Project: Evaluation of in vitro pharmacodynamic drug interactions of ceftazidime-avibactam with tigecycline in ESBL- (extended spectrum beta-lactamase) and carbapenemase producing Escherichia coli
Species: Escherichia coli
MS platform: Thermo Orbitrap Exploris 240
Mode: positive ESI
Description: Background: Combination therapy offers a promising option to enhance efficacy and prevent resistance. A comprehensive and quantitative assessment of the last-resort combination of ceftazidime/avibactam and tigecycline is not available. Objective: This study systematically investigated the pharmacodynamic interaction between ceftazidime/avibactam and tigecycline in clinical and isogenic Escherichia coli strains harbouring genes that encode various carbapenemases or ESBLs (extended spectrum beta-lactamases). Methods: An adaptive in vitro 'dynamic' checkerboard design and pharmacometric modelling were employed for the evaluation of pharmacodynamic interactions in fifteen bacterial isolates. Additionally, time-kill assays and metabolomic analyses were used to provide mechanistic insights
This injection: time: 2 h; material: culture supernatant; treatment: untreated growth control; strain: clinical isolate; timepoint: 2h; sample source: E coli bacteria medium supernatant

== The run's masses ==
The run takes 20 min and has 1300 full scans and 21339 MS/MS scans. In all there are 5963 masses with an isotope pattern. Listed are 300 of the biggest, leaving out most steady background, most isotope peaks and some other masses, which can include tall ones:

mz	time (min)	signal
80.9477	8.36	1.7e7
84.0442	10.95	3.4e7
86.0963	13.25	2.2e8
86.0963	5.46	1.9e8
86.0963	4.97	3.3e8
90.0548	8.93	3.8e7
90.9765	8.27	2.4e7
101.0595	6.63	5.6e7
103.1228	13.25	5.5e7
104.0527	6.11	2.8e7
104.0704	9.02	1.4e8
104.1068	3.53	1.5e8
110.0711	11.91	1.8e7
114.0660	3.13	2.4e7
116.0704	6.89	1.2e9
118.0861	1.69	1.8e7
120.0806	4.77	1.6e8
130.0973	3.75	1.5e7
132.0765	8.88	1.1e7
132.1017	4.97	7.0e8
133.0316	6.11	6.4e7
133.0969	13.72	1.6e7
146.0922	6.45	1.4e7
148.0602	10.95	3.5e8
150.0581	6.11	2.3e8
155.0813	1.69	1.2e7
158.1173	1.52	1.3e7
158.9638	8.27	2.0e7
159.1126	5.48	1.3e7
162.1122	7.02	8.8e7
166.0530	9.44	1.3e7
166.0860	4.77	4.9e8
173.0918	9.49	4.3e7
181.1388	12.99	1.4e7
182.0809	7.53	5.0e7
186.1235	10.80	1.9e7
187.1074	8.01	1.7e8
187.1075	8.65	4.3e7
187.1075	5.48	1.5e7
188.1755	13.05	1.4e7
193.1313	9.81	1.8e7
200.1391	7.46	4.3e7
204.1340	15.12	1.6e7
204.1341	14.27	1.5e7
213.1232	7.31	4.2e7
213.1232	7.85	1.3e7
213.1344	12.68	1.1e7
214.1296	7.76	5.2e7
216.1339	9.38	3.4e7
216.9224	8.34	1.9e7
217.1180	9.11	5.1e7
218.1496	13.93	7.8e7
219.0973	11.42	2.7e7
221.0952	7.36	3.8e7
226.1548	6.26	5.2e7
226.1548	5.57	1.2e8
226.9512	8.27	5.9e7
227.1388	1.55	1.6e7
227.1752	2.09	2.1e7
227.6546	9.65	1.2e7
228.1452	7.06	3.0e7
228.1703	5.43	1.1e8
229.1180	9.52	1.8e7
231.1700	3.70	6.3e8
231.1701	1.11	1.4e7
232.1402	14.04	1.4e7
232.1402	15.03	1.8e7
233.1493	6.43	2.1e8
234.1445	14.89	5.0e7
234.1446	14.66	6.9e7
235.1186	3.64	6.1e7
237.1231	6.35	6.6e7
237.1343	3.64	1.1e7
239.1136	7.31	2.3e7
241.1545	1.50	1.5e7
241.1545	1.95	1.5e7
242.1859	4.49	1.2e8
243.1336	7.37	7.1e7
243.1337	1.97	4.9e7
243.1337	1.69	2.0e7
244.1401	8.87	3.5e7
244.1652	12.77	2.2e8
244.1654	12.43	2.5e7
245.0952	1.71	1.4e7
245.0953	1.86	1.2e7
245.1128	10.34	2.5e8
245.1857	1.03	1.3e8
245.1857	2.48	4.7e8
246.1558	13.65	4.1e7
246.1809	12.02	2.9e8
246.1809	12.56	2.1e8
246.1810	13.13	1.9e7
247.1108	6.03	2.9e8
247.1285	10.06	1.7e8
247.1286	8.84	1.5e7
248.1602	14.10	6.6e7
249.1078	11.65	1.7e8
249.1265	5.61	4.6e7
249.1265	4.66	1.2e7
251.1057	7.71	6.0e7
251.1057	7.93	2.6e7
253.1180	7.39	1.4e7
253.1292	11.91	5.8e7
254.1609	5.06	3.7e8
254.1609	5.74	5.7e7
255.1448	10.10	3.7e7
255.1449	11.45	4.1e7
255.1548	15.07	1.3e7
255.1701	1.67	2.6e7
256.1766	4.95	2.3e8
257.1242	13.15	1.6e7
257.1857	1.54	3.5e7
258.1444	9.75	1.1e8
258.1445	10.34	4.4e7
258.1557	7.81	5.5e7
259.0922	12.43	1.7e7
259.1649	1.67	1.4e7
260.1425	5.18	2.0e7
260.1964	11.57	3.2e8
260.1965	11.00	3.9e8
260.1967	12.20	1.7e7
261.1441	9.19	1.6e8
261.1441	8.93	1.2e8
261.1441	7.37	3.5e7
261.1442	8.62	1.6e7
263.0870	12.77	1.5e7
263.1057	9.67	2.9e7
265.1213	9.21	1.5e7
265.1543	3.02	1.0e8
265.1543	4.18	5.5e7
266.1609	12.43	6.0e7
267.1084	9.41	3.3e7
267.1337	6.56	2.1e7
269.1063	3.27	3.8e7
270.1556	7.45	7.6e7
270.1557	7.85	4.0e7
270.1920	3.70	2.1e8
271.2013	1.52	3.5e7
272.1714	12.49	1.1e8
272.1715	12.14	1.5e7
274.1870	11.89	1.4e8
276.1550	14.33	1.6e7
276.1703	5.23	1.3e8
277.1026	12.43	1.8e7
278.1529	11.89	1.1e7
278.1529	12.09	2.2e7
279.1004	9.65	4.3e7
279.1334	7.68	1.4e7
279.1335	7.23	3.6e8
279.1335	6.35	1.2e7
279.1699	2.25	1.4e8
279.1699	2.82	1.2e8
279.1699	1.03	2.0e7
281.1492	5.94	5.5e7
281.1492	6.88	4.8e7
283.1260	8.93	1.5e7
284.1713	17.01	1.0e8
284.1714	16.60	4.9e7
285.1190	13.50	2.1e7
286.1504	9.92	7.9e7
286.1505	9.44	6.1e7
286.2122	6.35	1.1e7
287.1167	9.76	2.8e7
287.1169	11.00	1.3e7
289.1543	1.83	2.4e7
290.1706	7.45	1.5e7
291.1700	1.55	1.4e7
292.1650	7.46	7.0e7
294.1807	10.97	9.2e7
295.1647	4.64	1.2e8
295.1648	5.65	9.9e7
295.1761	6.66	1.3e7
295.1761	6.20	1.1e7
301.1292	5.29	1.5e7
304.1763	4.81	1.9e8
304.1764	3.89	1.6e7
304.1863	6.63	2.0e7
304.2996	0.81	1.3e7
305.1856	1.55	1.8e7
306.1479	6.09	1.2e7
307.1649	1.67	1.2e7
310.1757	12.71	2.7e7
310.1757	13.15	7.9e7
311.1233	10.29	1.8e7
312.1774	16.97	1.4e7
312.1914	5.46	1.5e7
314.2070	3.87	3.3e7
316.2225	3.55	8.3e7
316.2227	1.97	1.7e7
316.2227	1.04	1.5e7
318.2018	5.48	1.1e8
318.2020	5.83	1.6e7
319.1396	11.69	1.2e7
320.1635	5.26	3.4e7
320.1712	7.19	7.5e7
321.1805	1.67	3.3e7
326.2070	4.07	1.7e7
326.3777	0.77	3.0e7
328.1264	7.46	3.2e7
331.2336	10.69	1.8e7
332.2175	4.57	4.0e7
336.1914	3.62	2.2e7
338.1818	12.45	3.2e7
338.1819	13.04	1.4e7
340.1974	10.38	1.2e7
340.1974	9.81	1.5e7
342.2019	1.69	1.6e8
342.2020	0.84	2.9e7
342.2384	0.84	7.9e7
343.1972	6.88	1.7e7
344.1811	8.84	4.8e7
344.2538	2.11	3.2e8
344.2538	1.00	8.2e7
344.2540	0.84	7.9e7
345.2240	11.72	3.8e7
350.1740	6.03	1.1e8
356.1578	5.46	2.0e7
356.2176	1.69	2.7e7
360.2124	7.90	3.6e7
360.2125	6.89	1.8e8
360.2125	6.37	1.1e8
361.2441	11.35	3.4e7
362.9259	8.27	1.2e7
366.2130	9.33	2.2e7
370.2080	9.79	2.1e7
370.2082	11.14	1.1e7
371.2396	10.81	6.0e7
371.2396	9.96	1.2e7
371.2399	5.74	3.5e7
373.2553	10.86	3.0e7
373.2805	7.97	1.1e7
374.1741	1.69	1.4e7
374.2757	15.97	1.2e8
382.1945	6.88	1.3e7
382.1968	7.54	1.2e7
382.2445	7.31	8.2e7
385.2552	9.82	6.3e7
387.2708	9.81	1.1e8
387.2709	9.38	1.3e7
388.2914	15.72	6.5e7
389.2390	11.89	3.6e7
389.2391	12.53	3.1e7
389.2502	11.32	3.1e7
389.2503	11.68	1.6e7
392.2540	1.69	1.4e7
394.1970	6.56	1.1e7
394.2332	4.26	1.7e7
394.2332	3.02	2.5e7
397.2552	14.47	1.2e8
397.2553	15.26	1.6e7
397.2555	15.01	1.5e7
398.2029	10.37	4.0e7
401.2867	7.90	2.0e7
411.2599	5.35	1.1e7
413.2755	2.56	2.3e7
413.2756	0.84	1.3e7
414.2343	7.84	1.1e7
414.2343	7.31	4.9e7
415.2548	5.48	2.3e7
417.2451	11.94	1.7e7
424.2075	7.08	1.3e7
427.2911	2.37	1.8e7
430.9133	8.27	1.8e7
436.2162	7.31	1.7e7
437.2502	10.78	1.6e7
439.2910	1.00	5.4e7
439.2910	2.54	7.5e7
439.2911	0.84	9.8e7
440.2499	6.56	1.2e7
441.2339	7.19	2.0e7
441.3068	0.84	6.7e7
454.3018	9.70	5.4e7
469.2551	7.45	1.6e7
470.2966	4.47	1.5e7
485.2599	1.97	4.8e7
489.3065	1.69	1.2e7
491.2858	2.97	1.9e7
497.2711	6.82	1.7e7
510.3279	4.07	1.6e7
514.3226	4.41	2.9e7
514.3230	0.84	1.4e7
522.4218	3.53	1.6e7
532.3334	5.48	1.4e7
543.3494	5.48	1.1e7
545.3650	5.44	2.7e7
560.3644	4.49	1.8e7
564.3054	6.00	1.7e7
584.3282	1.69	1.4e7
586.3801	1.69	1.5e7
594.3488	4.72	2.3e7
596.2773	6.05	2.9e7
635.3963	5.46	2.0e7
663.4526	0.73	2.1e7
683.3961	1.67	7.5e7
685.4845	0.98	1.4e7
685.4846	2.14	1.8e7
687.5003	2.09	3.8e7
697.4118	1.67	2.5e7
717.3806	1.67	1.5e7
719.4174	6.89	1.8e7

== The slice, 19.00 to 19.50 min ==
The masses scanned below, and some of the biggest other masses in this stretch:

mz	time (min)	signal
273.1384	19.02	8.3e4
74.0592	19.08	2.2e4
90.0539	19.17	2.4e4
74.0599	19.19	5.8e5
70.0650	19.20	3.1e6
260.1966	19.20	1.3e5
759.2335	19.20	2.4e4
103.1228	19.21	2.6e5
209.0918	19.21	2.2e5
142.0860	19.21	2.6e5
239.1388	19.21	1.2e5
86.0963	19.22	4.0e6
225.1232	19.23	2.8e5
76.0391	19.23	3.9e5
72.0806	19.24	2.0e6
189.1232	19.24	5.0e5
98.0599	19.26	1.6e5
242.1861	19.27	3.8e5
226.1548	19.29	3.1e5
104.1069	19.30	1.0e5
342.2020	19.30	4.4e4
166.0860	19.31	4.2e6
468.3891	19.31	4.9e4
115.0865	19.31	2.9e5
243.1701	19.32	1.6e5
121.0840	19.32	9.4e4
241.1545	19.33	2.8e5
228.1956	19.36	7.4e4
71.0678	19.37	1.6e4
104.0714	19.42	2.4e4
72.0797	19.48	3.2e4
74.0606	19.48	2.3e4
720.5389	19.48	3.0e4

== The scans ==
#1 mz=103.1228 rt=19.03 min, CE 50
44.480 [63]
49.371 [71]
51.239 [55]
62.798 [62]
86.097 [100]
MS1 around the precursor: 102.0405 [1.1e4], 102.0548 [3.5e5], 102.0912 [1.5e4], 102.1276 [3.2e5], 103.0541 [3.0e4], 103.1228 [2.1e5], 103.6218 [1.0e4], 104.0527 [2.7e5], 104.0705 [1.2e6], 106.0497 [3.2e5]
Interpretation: The ion is C5H15N2+. This scan alone may not settle the call.

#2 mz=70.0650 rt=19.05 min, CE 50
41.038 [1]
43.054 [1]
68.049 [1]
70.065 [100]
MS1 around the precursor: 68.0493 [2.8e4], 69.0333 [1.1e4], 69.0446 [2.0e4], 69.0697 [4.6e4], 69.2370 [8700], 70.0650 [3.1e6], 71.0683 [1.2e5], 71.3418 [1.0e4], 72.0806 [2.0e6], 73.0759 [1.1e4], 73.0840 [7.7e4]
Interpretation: The ion is C4H8N+.
Peak formulas, by exact mass:
  41.038: C3H5+ loss of CH3N
  43.054: C3H7+ loss of HCN
  70.065: C4H8N+ (precursor)

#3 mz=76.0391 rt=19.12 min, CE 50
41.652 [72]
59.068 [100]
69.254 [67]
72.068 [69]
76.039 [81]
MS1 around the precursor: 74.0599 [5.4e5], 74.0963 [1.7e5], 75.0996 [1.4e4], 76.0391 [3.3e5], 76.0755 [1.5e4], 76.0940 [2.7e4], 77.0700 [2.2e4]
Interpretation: Best ion formula, uncertain: C2H6NO2+. This scan alone may not settle the call. Some main peaks are unassigned, so the spectrum may be mixed.

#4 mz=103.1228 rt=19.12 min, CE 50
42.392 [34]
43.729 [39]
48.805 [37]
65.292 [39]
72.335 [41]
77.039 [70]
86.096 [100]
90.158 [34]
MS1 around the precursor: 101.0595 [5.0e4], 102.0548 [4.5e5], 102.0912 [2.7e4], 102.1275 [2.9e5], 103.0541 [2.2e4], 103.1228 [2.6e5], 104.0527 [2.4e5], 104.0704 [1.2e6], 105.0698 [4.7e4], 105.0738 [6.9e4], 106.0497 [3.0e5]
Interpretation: [M+H]+ of C5H14N2, probably Cadaverine, NCCCCCN. Some main peaks are unassigned, so the spectrum may be mixed.

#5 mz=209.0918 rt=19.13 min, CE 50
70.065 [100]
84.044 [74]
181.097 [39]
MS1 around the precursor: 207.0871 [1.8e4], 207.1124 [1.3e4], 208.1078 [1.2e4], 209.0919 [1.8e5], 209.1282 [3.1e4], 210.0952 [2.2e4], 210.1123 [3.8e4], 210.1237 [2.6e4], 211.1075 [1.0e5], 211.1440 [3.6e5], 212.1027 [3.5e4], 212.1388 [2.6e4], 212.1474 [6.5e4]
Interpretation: The ion is C10H13N2O3+. Class: Carboxylic acids and derivatives.
Possible structures (probability):
  1,7-diazatricyclo[7.3.0.03,7]dodecane-2,6,8-trione, O=C1C2CCC(=O)N2C(=O)C2CCCN12 as [M+H]+: 0.21
  Cyclo(Pro-Glu), O=C(O)CCC1NC(=O)C2CCCN2C1=O as [M+H-H2O]+: 0.10
  PyroGlu-Pro, O=C1CCC(C(=O)N2CCCC2C(=O)O)N1 as [M+H-H2O]+: 0.06
  other: 0.63
Peak formulas, by exact mass:
  70.065: C4H8N+
  84.044: C4H6NO+
  181.097: C9H13N2O2+ loss of CO

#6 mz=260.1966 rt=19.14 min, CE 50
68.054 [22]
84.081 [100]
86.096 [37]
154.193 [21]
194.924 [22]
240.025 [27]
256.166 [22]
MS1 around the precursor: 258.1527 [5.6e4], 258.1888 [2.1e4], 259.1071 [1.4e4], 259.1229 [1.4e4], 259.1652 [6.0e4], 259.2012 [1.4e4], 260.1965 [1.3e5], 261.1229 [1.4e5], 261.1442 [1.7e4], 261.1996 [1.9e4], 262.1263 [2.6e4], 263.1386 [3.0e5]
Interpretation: Tentatively H-Lys-Leu-OH, CC(C)CC(NC(=O)C(N)CCCCN)C(=O)O or a related isomer (C12H25N3O3, [M+H]+). Class: Carboxylic acids and derivatives.
Possible structures for C12H25N3O3 [M+H]+ (probability):
  H-Lys-Leu-OH, CC(C)CC(NC(=O)C(N)CCCCN)C(=O)O: 0.20
  other: 0.80
Peak formulas, by exact mass:
  84.081: C5H10N+
  86.096: C5H12N+

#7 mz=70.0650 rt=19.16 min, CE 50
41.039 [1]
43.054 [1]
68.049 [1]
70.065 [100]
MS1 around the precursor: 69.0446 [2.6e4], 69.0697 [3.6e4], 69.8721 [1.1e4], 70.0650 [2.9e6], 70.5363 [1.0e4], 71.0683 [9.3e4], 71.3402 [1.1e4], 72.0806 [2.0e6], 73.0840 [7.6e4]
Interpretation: The ion is C4H8N+.
Peak formulas, by exact mass:
  41.039: C3H5+ loss of CH3N
  43.054: C3H7+ loss of HCN
  70.065: C4H8N+ (precursor)

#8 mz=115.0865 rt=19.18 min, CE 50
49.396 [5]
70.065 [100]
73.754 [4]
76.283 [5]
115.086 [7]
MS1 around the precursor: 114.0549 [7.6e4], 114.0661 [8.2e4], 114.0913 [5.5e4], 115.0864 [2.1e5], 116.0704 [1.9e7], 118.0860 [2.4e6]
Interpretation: The ion is C5H11N2O+. This scan alone may not settle the call.
Possible structures for C5H10N2O [M+H]+ (probability):
  prolinamide, NC(=O)C1CCCN1: 0.22
  3-aminopiperidin-2-one, NC1CCCNC1=O: 0.03
  other: 0.75
Peak formulas, by exact mass:
  70.065: C4H8N+ loss of CH3NO
  115.086: C5H11N2O+ (precursor)

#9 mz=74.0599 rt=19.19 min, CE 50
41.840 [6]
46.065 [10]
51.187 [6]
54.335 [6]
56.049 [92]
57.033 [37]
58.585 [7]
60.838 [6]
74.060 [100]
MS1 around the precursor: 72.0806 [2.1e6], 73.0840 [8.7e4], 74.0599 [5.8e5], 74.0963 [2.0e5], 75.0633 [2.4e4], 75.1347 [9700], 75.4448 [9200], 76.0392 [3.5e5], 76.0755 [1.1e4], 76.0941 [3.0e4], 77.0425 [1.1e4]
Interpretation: C3H8NO+; most likely C3H7NO as [M+H]+. No structure assigned.
Possible structures for C3H7NO [M+H]+ (probability):
  Aminoacetone, CC(=O)CN: 0.39
  Propanamide, CCC(N)=O: 0.09
  2-aminoprop-2-en-1-ol, C=C(N)CO: 0.03
  other: 0.49
Peak formulas, by exact mass:
  46.065: C2H8N+ loss of CO
  56.049: C3H6N+ loss of H2O
  57.033: C3H5O+ loss of NH3
  74.060: C3H8NO+ (precursor)

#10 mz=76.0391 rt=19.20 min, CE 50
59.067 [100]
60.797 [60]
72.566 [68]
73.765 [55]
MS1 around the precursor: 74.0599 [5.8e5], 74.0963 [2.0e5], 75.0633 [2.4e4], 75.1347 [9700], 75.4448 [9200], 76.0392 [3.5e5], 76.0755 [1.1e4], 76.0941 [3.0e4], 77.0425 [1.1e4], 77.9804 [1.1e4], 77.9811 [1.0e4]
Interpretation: Best ion formula, uncertain: C2H6NO2+. This scan alone may not settle the call. Some main peaks are unassigned, so the spectrum may be mixed.

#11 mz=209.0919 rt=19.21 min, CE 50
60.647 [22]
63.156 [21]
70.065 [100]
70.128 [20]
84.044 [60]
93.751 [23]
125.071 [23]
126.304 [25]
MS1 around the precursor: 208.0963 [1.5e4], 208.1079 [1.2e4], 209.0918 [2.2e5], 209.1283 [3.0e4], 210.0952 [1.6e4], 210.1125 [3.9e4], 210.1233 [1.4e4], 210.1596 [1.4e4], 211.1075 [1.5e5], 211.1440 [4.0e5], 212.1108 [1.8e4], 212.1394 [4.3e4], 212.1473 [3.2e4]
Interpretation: The ion is C10H13N2O3+. Class: Carboxylic acids and derivatives.
Peak formulas, by exact mass:
  70.065: C4H8N+
  84.044: C4H6NO+
  125.071: C6H9N2O+ loss of C4H4O2

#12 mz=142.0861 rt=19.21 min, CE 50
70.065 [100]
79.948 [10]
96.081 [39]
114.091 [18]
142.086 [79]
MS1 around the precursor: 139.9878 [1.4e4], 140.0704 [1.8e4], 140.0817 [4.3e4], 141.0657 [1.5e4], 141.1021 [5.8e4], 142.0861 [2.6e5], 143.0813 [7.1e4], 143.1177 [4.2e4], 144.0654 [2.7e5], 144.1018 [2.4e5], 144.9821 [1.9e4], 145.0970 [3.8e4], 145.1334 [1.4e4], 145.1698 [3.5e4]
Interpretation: The ion is C7H12NO2+.
Possible structures for C7H11NO2 [M+H]+ (probability):
  CC1OC(=O)C2CCCN12: 0.18
  other: 0.82
Peak formulas, by exact mass:
  70.065: C4H8N+ loss of C3H4O2
  96.081: C6H10N+ loss of CH2O2
  114.091: C6H12NO+ loss of CO
  142.086: C7H12NO2+ (precursor)

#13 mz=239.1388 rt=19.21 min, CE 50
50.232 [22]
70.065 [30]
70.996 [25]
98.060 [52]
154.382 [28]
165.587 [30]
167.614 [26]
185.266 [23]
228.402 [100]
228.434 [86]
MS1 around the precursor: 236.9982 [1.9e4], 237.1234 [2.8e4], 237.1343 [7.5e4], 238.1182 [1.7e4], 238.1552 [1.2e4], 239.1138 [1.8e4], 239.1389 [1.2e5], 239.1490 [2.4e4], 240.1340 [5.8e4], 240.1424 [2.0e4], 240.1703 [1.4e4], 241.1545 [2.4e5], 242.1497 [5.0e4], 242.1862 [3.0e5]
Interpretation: The ion is C12H19N2O3+. This scan alone may not settle the call. Some main peaks are unassigned, so the spectrum may be mixed.

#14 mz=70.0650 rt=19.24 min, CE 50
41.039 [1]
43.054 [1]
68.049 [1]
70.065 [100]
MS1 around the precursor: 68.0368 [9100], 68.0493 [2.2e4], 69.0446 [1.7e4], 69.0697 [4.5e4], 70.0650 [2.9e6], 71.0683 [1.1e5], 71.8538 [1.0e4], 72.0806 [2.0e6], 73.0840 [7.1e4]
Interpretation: The ion is C4H8N+.
Peak formulas, by exact mass:
  41.039: C3H5+ loss of CH3N
  43.054: C3H7+ loss of HCN
  70.065: C4H8N+ (precursor)

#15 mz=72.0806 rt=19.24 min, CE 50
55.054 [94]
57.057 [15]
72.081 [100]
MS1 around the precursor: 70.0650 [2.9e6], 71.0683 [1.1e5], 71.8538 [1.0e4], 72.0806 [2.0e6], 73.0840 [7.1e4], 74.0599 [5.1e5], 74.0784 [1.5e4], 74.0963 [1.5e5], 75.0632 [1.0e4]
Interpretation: The ion is C4H10N+. May be an in-source fragment.
Peak formulas, by exact mass:
  55.054: C4H7+ loss of NH3
  72.081: C4H10N+ (precursor)

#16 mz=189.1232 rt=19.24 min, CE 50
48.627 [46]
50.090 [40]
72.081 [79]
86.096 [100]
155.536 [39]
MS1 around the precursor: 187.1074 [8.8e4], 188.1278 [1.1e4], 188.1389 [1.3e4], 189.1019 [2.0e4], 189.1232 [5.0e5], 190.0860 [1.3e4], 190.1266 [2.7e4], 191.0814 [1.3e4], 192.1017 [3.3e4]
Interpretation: C8H17N2O3+; most likely C8H16N2O3 as [M+H]+. No structure assigned. Class: Carboxylic acids and derivatives.
Peak formulas, by exact mass:
  72.081: C4H10N+
  86.096: C5H12N+

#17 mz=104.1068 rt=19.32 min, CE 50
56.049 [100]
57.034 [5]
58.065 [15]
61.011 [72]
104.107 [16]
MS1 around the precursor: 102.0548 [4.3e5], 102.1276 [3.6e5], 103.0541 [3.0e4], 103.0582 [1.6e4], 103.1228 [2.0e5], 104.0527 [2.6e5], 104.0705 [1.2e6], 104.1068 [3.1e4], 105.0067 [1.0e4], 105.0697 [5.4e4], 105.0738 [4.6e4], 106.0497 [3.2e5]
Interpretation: The ion is C5H14NO+. Class: Organonitrogen compounds.
Peak formulas, by exact mass:
  56.049: C3H6N+
  57.034: C3H5O+
  58.065: C3H8N+ loss of C2H6O
  104.107: C5H14NO+ (precursor)

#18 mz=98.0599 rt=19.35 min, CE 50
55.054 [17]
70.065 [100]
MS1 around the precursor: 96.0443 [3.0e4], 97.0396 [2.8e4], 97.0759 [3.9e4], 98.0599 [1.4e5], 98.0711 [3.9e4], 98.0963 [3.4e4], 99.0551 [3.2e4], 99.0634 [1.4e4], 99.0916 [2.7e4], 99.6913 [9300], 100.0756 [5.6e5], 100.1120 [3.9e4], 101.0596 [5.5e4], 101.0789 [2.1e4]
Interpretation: The ion is C5H8NO+.
Possible structures for C5H9NO2 [M+H-H2O]+ (probability):
  Proline, O=C(O)C1CCCN1: 0.18
  other: 0.82
Peak formulas, by exact mass:
  55.054: C4H7+ loss of HNCO
  70.065: C4H8N+ loss of CO

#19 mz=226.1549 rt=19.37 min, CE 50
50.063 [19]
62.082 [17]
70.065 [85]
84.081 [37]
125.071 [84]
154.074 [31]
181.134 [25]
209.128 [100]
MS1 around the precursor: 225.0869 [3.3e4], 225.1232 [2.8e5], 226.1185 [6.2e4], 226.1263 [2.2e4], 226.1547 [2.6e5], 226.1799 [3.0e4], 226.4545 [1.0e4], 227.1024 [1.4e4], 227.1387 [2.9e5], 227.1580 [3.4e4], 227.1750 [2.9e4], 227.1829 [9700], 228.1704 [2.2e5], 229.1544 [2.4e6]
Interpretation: C11H20N3O2+; most likely C11H19N3O2 as [M+H]+. No structure assigned. Class: Carboxylic acids and derivatives.
Peak formulas, by exact mass:
  70.065: C4H8N+
  84.081: C5H10N+
  125.071: C6H9N2O+
  154.074: C7H10N2O2+•
  181.134: C10H17N2O+ loss of CH3NO
  209.128: C11H17N2O2+ loss of NH3

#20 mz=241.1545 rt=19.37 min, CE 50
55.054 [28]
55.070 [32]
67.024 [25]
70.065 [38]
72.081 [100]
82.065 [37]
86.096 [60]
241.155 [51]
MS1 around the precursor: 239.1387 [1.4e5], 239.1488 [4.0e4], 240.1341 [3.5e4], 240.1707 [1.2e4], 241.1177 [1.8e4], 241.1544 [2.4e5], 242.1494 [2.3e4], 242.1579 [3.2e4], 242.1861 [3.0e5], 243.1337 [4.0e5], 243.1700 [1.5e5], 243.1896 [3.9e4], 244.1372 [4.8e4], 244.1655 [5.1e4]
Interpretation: The ion is C12H21N2O3+. Class: Carboxylic acids and derivatives.
Peak formulas, by exact mass:
  55.054: C4H7+
  70.065: C4H8N+
  72.081: C4H10N+
  82.065: C5H8N+
  86.096: C5H12N+
  241.155: C12H21N2O3+ (precursor)

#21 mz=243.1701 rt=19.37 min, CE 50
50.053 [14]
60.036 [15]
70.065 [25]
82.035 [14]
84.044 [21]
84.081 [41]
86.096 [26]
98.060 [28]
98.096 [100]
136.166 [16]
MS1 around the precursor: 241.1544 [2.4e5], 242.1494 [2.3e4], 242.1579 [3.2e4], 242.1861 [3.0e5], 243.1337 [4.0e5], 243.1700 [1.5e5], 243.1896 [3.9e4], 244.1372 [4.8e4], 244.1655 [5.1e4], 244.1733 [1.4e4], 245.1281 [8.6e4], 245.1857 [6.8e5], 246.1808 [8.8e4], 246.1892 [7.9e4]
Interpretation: The ion is C12H23N2O3+.
Peak formulas, by exact mass:
  70.065: C4H8N+
  84.044: C4H6NO+
  84.081: C5H10N+
  86.096: C5H12N+
  98.060: C5H8NO+
  98.096: C6H12N+

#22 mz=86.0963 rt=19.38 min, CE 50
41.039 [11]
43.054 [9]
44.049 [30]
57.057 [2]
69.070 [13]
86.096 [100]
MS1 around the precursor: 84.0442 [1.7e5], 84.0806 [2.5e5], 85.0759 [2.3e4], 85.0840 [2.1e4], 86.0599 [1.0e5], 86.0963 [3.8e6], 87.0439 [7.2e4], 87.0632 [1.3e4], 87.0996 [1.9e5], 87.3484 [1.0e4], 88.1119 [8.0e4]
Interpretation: The ion is C5H12N+.
Peak formulas, by exact mass:
  41.039: C3H5+ loss of C2H7N
  43.054: C3H7+ loss of C2H5N
  44.049: C2H6N+ loss of C3H6
  69.070: C5H9+ loss of NH3
  86.096: C5H12N+ (precursor)

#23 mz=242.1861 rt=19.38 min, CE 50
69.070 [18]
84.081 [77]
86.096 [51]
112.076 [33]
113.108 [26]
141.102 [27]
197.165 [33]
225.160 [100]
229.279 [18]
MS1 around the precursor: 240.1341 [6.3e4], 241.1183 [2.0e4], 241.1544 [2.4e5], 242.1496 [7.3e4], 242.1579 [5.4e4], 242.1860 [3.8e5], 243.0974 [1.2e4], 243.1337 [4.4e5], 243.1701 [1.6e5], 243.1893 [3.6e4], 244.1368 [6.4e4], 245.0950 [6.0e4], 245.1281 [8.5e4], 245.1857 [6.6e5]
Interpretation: The ion is C12H24N3O2+.
Peak formulas, by exact mass:
  69.070: C5H9+
  84.081: C5H10N+
  86.096: C5H12N+
  112.076: C6H10NO+
  113.108: C6H13N2+
  141.102: C7H13N2O+
  197.165: C11H21N2O+ loss of CH3NO
  225.160: C12H21N2O2+ loss of NH3

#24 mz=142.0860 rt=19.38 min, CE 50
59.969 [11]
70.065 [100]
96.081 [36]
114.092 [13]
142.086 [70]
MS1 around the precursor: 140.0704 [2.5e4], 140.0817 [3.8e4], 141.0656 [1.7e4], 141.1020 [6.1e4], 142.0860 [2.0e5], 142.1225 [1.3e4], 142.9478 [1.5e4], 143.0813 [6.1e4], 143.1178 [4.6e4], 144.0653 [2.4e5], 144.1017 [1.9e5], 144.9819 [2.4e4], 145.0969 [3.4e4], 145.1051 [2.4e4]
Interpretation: The ion is C7H12NO2+.
Possible structures for C7H11NO2 [M+H]+ (probability):
  CC1OC(=O)C2CCCN12: 0.18
  other: 0.82
Peak formulas, by exact mass:
  70.065: C4H8N+ loss of C3H4O2
  96.081: C6H10N+ loss of CH2O2
  114.092: C6H12NO+ loss of CO
  142.086: C7H12NO2+ (precursor)

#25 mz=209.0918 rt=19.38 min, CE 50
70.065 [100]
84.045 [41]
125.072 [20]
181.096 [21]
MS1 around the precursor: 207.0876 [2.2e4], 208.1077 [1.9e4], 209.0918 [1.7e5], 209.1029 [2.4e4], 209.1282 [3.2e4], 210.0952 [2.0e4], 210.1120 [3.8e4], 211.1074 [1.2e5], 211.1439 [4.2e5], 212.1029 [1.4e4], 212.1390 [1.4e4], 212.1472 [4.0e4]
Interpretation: The ion is C10H13N2O3+. Class: Carboxylic acids and derivatives.
Possible structures (probability):
  1,7-diazatricyclo[7.3.0.03,7]dodecane-2,6,8-trione, O=C1C2CCC(=O)N2C(=O)C2CCCN12 as [M+H]+: 0.21
  Cyclo(Pro-Glu), O=C(O)CCC1NC(=O)C2CCCN2C1=O as [M+H-H2O]+: 0.10
  PyroGlu-Pro, O=C1CCC(C(=O)N2CCCC2C(=O)O)N1 as [M+H-H2O]+: 0.06
  other: 0.63
Peak formulas, by exact mass:
  70.065: C4H8N+
  84.045: C4H6NO+
  125.072: C6H9N2O+ loss of C4H4O2

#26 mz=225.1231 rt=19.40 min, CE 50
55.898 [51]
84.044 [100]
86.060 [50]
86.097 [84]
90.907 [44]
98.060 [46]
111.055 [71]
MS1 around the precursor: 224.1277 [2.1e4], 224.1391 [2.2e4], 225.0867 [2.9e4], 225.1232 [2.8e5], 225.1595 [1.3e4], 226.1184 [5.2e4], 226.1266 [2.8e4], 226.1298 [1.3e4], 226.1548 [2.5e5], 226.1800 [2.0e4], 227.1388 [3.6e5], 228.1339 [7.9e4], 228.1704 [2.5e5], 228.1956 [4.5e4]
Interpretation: The ion is C11H17N2O3+.
Peak formulas, by exact mass:
  84.044: C4H6NO+
  86.060: C4H8NO+
  86.097: C5H12N+
  98.060: C5H8NO+
  111.055: C5H7N2O+

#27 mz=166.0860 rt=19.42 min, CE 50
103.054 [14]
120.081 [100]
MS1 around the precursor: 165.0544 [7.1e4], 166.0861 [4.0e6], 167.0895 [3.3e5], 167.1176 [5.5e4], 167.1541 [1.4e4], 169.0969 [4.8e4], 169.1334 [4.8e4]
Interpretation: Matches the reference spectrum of Phenylalanine. Formula C9H11NO2, ion [M+H]+, structure NC(Cc1ccccc1)C(=O)O. Belongs to Organic acids and derivatives > Carboxylic acids and derivatives.
Peak formulas, by exact mass:
  103.054: C8H7+ loss of CH5NO2
  120.081: C8H10N+ loss of CH2O2

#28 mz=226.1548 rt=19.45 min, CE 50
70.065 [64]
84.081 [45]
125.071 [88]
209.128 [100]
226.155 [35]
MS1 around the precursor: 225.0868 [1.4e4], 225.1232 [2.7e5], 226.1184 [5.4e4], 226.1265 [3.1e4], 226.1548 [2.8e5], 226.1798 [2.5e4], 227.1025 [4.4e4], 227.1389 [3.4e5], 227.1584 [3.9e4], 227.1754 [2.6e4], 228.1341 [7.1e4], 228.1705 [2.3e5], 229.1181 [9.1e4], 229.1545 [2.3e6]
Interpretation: C11H20N3O2+; most likely C11H19N3O2 as [M+H]+. No structure assigned. Class: Carboxylic acids and derivatives.
Peak formulas, by exact mass:
  70.065: C4H8N+
  84.081: C5H10N+
  125.071: C6H9N2O+
  209.128: C11H17N2O2+ loss of NH3
  226.155: C11H20N3O2+ (precursor)

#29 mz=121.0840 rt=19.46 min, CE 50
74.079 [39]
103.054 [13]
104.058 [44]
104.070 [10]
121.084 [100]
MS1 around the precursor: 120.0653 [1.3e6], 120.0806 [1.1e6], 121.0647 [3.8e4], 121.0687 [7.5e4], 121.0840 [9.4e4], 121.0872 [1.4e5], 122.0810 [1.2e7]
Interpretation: The ion is C8H10N+. The selected precursor is its M+1 isotope peak. The spectrum may be mixed.

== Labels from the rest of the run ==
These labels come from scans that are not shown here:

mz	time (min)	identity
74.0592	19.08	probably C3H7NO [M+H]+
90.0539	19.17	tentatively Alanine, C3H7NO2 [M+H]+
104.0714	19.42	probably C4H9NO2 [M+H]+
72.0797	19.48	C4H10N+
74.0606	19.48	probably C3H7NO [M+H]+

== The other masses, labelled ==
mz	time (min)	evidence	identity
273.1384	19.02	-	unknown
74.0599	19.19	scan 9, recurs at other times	probably C3H7NO [M+H]+ (perhaps background, or a peak's tail)
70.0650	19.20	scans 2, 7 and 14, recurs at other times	C4H8N+ (perhaps background, or a peak's tail)
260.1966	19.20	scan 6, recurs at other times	tentatively H-Lys-Leu-OH or an isomer, C12H25N3O3 [M+H]+ (perhaps background, or a peak's tail)
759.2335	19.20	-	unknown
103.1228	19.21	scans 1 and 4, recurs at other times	likely Cadaverine, C5H14N2 [M+H]+ (the spectrum may be mixed) (perhaps background, or a peak's tail)
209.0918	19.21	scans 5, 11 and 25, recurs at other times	C10H13N2O3+ (perhaps background, or a peak's tail)
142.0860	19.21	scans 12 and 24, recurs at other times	C7H12NO2+ (perhaps background, or a peak's tail)
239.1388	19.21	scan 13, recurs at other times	probably C12H19N2O3+ (the spectrum may be mixed) (perhaps background, or a peak's tail)
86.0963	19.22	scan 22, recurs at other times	C5H12N+ (perhaps background, or a peak's tail)
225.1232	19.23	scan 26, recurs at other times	C11H17N2O3+ (perhaps background, or a peak's tail)
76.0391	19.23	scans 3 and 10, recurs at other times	tentatively C2H6NO2+ (the spectrum may be mixed) (perhaps background, or a peak's tail)
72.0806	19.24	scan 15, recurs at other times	C4H10N+ (perhaps background, or a peak's tail)
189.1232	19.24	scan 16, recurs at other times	probably C8H16N2O3 [M+H]+ (perhaps background, or a peak's tail)
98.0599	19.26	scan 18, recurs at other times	C5H8NO+ (perhaps background, or a peak's tail)
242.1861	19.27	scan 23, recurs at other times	C12H24N3O2+ (perhaps background, or a peak's tail)
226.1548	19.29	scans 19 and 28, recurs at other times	probably C11H19N3O2 [M+H]+ (perhaps background, or a peak's tail)
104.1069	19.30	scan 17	C5H14NO+
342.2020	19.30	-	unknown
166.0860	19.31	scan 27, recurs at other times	putatively Phenylalanine, C9H11NO2 [M+H]+ (perhaps background, or a peak's tail)
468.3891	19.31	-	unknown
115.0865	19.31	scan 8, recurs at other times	probably C5H11N2O+ (perhaps background, or a peak's tail)
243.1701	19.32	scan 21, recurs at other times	C12H23N2O3+ (perhaps background, or a peak's tail)
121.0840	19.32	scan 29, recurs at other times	perhaps an isotope peak of C8H10N+ (perhaps background, or a peak's tail)
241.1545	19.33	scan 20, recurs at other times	C12H21N2O3+ (perhaps background, or a peak's tail)
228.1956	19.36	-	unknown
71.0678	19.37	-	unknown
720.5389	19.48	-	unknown